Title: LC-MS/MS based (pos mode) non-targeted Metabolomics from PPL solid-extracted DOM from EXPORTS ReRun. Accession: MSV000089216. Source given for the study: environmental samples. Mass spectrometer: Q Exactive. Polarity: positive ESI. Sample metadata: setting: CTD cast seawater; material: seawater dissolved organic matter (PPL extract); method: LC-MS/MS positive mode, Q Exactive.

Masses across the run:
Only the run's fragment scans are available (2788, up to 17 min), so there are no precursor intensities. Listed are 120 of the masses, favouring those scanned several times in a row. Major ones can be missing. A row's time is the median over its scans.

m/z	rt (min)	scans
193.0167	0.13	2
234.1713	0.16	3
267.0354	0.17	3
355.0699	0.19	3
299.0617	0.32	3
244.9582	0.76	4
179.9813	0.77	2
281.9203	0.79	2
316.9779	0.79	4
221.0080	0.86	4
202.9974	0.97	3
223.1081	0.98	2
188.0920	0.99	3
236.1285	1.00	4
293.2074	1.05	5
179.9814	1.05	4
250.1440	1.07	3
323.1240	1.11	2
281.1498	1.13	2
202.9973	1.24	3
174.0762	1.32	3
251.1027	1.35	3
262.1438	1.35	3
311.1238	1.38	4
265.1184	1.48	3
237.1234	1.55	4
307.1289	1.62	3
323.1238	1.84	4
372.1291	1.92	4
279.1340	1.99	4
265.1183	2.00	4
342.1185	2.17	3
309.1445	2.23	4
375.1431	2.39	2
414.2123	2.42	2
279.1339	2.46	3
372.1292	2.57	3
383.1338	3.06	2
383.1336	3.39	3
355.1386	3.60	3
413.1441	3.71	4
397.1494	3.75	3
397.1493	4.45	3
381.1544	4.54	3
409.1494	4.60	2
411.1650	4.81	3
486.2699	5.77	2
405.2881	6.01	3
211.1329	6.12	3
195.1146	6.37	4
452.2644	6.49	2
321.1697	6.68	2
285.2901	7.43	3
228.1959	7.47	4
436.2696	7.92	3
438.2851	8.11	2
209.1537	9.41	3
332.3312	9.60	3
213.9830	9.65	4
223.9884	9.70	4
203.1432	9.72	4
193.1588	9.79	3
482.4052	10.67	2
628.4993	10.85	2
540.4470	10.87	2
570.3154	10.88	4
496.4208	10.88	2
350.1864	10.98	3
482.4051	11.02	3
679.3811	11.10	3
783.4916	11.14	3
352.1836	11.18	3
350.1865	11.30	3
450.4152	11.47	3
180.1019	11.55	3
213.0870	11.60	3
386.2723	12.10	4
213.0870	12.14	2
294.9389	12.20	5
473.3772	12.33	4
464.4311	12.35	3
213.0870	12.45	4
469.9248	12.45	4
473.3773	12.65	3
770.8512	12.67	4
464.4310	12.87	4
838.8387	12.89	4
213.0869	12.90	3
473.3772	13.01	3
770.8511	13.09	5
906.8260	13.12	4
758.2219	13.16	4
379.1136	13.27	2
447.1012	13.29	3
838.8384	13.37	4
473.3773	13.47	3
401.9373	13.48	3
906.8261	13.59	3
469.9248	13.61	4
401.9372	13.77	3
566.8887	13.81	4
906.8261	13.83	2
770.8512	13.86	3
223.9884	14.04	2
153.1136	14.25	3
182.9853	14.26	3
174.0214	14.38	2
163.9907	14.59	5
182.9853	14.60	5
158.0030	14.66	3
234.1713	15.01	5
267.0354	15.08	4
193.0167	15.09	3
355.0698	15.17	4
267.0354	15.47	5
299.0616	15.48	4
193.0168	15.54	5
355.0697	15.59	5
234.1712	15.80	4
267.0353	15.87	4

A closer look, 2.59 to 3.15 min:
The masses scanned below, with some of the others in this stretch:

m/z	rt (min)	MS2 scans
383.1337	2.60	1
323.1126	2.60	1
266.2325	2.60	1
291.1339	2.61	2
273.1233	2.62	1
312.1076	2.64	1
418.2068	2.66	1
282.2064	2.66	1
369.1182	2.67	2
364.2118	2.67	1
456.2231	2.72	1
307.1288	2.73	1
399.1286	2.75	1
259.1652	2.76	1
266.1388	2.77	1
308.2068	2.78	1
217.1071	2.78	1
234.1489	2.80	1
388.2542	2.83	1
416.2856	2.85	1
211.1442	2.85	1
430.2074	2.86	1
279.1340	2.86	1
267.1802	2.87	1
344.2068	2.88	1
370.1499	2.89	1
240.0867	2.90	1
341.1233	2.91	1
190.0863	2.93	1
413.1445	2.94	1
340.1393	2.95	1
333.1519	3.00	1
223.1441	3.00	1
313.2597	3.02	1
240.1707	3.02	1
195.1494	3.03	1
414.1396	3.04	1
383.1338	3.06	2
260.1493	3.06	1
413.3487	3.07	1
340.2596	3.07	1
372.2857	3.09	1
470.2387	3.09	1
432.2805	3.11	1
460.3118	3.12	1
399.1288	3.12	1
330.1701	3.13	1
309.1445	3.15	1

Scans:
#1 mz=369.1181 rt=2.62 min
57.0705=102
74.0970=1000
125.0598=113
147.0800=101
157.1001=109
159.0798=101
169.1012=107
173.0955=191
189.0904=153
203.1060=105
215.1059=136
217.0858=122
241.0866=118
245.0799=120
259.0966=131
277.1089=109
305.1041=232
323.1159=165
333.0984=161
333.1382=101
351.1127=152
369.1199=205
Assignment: Tentative composition C17H21O9+.

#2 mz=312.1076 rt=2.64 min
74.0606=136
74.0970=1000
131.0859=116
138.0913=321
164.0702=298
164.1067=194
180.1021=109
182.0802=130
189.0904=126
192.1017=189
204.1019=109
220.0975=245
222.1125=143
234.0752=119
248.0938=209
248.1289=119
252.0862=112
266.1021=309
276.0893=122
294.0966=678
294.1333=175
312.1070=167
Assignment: Ion C14H18NO7+, likely [M+H]+ of C14H17NO7; structure open. Confidence 0.85.
Peak formulas, by exact mass:
- 312.1070 = C14H18NO7+ (precursor)
- 266.1021 = C13H16NO5+ loss of CH2O2
- 222.1125 = C12H16NO3+ loss of C2H2O4
- 220.0975 = C12H14NO3+ loss of C2H4O4
- 204.1019 = C12H14NO2+ loss of C2H4O5
- 192.1017 = C11H14NO2+ loss of C3H4O5
- 180.1021 = C10H14NO2+ loss of C4H4O5
- 164.1067 = C10H14NO+ loss of C4H4O6
- 164.0702 = C9H10NO2+ loss of C5H8O5
- 138.0913 = C8H12NO+ loss of C6H6O6
- 131.0859 = C10H11+ loss of C4H7NO7
- 74.0970 = C4H12N+
- 74.0606 = C3H8NO+

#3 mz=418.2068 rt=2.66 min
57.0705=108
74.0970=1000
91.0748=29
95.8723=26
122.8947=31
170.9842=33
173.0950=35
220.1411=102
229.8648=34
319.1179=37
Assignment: Tentative composition C19H32NO9+. This ion alone may not settle the call. Confidence 0.69.
Peak formulas, by exact mass:
- 74.0970 = C4H12N+
- 57.0705 = C4H9+

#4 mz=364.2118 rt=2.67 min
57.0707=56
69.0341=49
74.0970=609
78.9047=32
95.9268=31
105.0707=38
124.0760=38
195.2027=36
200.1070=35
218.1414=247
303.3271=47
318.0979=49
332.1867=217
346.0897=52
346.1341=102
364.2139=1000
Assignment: Tentative composition C20H30NO5+. This scan alone may not settle the call. Confidence 0.80.
Peak formulas, by exact mass:
- 364.2139 = C20H30NO5+ (precursor)
- 332.1867 = C19H26NO4+ loss of CH4O
- 200.1070 = C13H14NO+ loss of C7H16O4
- 124.0760 = C7H10NO+
- 105.0707 = C8H9+
- 74.0970 = C4H12N+
- 69.0341 = C4H5O+
- 57.0707 = C4H9+

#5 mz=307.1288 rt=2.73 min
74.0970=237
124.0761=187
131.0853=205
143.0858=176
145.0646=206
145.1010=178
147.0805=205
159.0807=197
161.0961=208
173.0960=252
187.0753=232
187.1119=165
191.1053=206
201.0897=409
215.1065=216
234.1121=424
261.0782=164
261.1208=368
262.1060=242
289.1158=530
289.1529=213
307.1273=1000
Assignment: Low-mass fragments fit 161.0961 C11H13O+, 147.0805 C10H11O+, 143.0858 C11H11+, 124.0761 C7H10NO+, 74.0970 C4H12N+. No confident formula. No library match.

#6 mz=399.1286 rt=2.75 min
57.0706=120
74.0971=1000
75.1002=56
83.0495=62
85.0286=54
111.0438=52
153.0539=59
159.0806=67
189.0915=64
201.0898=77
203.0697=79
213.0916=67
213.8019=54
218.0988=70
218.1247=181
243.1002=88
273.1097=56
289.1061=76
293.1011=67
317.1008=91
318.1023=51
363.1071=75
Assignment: Tentative composition C18H23O10+. This scan alone may not settle the call. Some main peaks are unassigned, so the spectrum may be mixed.

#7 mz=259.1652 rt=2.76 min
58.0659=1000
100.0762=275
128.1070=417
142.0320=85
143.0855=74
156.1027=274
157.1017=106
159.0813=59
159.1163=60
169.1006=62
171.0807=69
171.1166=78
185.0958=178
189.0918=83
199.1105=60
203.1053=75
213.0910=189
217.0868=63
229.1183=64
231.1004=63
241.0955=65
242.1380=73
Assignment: Ion C12H23N2O4+, likely [M+H]+ of C12H22N2O4; structure open. Confidence 0.73.
Peak formulas, by exact mass:
- 229.1183 = C10H17N2O4+ loss of C2H6
- 159.0813 = C11H11O+
- 156.1027 = C8H14NO2+ loss of C4H9NO2
- 143.0855 = C11H11+
- 128.1070 = C7H14NO+ loss of C5H9NO3
- 100.0762 = C5H10NO+ loss of C7H13NO3
- 58.0659 = C3H8N+

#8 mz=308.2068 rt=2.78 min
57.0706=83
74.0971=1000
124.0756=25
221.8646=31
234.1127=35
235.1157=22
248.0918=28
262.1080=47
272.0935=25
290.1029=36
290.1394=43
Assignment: Tentative composition C14H30NO6+. This ion alone may not settle the call. Confidence 0.89.
Peak formulas, by exact mass:
- 74.0971 = C4H12N+
- 57.0706 = C4H9+

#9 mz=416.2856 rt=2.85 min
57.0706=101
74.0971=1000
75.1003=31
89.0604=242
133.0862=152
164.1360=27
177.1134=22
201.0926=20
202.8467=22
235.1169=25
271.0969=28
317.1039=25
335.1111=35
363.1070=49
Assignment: Tentative composition C18H42NO9+. Confidence 0.50.
Peak formulas, by exact mass:
- 133.0862 = C6H13O3+
- 89.0604 = C4H9O2+
- 57.0706 = C4H9+

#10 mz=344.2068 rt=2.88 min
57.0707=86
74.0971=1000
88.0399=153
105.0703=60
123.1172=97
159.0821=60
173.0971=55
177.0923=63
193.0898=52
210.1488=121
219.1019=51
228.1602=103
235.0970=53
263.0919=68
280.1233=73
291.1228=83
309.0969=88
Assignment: Tentative composition C17H30NO6+. This scan alone may not settle the call. Confidence 0.78.
Peak formulas, by exact mass:
- 228.1602 = C12H22NO3+ loss of C5H8O3
- 210.1488 = C12H20NO2+ loss of C5H10O4
- 177.0923 = C11H13O2+
- 173.0971 = C12H13O+
- 123.1172 = C9H15+
- 105.0703 = C8H9+
- 88.0399 = C3H6NO2+
- 74.0971 = C4H12N+
- 57.0707 = C4H9+

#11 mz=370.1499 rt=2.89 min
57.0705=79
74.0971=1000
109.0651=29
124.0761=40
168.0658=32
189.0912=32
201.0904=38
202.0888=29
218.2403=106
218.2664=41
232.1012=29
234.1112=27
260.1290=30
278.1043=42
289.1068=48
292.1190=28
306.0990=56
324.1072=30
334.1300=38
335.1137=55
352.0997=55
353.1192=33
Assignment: Tentative composition C17H24NO8+. Confidence 0.81.
Peak formulas, by exact mass:
- 335.1137 = C17H19O7+ loss of H2O + NH3
- 306.0990 = C15H16NO6+
- 289.1068 = C16H17O5+
- 74.0971 = C4H12N+
- 57.0705 = C4H9+

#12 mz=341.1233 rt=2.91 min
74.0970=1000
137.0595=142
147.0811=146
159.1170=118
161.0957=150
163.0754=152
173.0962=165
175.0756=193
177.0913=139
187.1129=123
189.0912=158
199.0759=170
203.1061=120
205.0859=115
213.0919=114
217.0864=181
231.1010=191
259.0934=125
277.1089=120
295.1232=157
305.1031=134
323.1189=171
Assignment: Tentative composition C16H21O8+. Confidence 0.65.
Peak formulas, by exact mass:
- 305.1031 = C16H17O6+ loss of 2 H2O
- 217.0864 = C13H13O3+ loss of C3H8O5
- 213.0919 = C14H13O2+
- 205.0859 = C12H13O3+ loss of C4H8O5
- 199.0759 = C13H11O2+
- 189.0912 = C12H13O2+ loss of C4H8O6
- 187.1129 = C13H15O+ loss of C3H6O7
- 177.0913 = C11H13O2+ loss of C5H8O6
- 175.0756 = C11H11O2+ loss of C5H10O6
- 173.0962 = C12H13O+ loss of C4H8O7
- 163.0754 = C10H11O2+ loss of C6H10O6
- 161.0957 = C11H13O+ loss of C5H8O7
- 159.1170 = C12H15+ loss of C4H6O8
- 147.0811 = C10H11O+ loss of C6H10O7
- 137.0595 = C8H9O2+

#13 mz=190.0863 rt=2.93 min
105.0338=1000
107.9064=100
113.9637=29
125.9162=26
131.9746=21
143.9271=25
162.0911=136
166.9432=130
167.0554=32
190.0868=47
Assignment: Ion C11H12NO2+, likely [M+H]+ of C11H11NO2; structure open. Confidence 0.93.
Peak formulas, by exact mass:
- 190.0868 = C11H12NO2+ (precursor)
- 162.0911 = C10H12NO+ loss of CO
- 105.0338 = C7H5O+ loss of C4H7NO

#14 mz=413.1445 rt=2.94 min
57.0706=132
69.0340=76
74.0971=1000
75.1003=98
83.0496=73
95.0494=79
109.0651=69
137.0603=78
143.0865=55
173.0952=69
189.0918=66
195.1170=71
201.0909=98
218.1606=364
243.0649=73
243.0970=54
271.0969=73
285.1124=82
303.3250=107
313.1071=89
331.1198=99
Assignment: Tentative composition C19H25O10+. This scan alone may not settle the call. Some main peaks are unassigned, so the spectrum may be mixed.

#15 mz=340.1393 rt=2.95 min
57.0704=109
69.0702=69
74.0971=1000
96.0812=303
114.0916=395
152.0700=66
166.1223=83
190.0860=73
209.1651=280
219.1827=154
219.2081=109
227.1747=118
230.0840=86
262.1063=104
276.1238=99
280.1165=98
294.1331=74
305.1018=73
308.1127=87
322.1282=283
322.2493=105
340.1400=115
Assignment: Tentative composition C16H22NO7+. Confidence 0.83.
Peak formulas, by exact mass:
- 340.1400 = C16H22NO7+ (precursor)
- 308.1127 = C15H18NO6+ loss of CH4O
- 276.1238 = C15H18NO4+ loss of CH2O2 + H2O
- 190.0860 = C11H12NO2+ loss of C5H10O5
- 166.1223 = C10H16NO+ loss of C6H6O6
- 152.0700 = C8H10NO2+ loss of C8H12O5
- 114.0916 = C6H12NO+
- 96.0812 = C6H10N+
- 74.0971 = C4H12N+
- 69.0702 = C5H9+
- 57.0704 = C4H9+

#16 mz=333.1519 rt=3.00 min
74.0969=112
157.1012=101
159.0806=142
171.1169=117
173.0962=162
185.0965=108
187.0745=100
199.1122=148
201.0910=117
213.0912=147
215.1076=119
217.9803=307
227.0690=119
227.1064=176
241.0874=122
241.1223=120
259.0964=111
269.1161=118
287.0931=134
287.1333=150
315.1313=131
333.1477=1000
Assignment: Low-mass fragments fit 173.0962 C12H13O+, 171.1169 C13H15+, 157.1012 C12H13+, 74.0969 C4H12N+. No confident formula. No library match.

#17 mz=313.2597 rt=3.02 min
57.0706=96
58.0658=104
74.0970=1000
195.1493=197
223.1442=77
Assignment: Low-mass fragments fit 74.0970 C4H12N+. Ranked ion formulas (unconfirmed): C16H33N4O2+ 0.48. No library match.

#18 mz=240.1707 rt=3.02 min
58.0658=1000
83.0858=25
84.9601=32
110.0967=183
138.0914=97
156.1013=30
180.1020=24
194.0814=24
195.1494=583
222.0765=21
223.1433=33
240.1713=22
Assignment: Composition C12H22N3O2+; not identified further. Confidence 0.91.
Peak formulas, by exact mass:
- 240.1713 = C12H22N3O2+ (precursor)
- 195.1494 = C11H19N2O+ loss of CH3NO
- 138.0914 = C8H12NO+ loss of C4H10N2O
- 110.0967 = C7H12N+ loss of C5H10N2O2
- 58.0658 = C3H8N+ loss of C9H14N2O2

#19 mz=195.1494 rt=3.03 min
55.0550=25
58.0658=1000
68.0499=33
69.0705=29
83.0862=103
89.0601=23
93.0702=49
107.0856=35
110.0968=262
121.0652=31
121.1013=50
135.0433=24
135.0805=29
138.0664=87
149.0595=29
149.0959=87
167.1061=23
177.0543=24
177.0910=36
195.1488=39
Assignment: Composition C11H19N2O+; not identified further. Confidence 1.00.
Peak formulas, by exact mass:
- 195.1488 = C11H19N2O+ (precursor)
- 149.0959 = C10H13O+ loss of CH6N2
- 121.1013 = C9H13+ loss of C2H6N2O
- 110.0968 = C7H12N+ loss of C4H7NO
- 93.0702 = C7H9+ loss of C4H10N2O
- 83.0862 = C6H11+ loss of C5H8N2O
- 58.0658 = C3H8N+ loss of C8H11NO

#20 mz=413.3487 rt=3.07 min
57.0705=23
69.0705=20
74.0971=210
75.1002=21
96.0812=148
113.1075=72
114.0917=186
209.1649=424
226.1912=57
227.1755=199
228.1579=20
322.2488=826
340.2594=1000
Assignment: Low-mass fragments fit 114.0917 C6H12NO+, 113.1075 C6H13N2+, 96.0812 C6H10N+, 74.0971 C4H12N+. Ranked ion formulas (unconfirmed): C22H45N4O3+ 0.32. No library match.

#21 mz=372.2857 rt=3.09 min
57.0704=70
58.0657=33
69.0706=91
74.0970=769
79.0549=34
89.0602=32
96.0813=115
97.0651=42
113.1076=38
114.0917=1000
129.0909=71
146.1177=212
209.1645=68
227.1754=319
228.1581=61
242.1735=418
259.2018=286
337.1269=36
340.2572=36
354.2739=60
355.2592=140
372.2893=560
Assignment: Precursor loses NH3 to 355.2592. Low-mass fragments fit 146.1177 C7H16NO2+, 129.0909 C7H13O2+, 114.0917 C6H12NO+, 96.0813 C6H10N+, 74.0970 C4H12N+, 69.0706 C5H9+, 57.0704 C4H9+. No confident formula. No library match.

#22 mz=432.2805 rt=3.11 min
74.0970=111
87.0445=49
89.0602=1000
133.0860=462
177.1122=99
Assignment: Likely Nonaethylene glycol, OCCOCCOCCOCCOCCOCCOCCOCCOCCO (C18H38O10, [M+NH4]+). Confidence 0.87.
Peak formulas, by exact mass:
- 177.1122 = C8H17O4+ (*CCOCCOCCOCCO)
- 133.0860 = C6H13O3+ (*CCOCCOCCO)
- 89.0602 = C4H9O2+ (*CCOCCO)
- 87.0445 = C4H7O2+
Structure candidates for C18H38O10 [M+NH4]+, most likely first:
- Nonaethylene glycol, OCCOCCOCCOCCOCCOCCOCCOCCOCCO 87%
- something else 13%

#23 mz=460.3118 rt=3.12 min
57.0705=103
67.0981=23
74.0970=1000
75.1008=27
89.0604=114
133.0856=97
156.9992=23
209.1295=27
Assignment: Low-mass fragments fit 89.0604 C4H9O2+, 74.0970 C4H12N+, 57.0705 C4H9+. No confident formula. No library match.

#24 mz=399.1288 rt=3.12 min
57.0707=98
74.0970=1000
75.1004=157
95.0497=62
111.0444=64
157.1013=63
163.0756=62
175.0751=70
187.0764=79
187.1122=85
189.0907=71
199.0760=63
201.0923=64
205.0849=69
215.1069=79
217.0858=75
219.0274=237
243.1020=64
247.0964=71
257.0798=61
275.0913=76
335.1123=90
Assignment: Tentative composition C18H23O10+. This scan alone may not settle the call. Some main peaks are unassigned, so the spectrum may be mixed.

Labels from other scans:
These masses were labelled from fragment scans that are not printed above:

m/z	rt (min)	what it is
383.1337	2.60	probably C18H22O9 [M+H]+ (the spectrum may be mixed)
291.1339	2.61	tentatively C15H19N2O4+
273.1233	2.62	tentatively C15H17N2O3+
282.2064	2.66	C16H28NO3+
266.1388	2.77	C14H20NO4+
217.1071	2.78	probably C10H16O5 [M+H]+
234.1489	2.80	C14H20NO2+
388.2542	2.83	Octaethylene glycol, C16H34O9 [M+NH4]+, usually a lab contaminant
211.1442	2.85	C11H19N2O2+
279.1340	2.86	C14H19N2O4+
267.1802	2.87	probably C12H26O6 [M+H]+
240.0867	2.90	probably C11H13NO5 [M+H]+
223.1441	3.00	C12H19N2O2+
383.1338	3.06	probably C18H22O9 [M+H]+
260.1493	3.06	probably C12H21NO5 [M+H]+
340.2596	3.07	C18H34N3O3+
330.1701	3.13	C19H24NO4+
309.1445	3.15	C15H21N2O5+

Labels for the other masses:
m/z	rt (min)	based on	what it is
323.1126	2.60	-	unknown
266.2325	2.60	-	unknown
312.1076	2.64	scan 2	probably C14H17NO7 [M+H]+
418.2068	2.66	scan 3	tentatively C19H32NO9+
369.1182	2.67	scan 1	tentatively C17H21O9+
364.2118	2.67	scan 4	tentatively C20H30NO5+
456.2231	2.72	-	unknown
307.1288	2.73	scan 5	unknown
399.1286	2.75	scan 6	tentatively C18H23O10+ (the spectrum may be mixed)
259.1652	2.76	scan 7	probably C12H22N2O4 [M+H]+
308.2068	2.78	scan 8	tentatively C14H30NO6+
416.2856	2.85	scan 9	tentatively C18H42NO9+
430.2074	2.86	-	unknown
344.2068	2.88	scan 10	tentatively C17H30NO6+
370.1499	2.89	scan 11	tentatively C17H24NO8+
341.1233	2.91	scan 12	tentatively C16H21O8+
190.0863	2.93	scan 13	probably C11H11NO2 [M+H]+
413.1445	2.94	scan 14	tentatively C19H25O10+ (the spectrum may be mixed)
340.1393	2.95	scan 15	tentatively C16H22NO7+
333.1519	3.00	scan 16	unknown
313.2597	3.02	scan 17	unknown
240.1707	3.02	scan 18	C12H22N3O2+
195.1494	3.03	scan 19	C11H19N2O+
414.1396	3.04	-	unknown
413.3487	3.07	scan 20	unknown
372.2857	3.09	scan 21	unknown
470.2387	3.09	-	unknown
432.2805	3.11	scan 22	likely Nonaethylene glycol, C18H38O10 [M+NH4]+, usually a lab contaminant
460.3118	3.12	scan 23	unknown
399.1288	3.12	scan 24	tentatively C18H23O10+ (the spectrum may be mixed)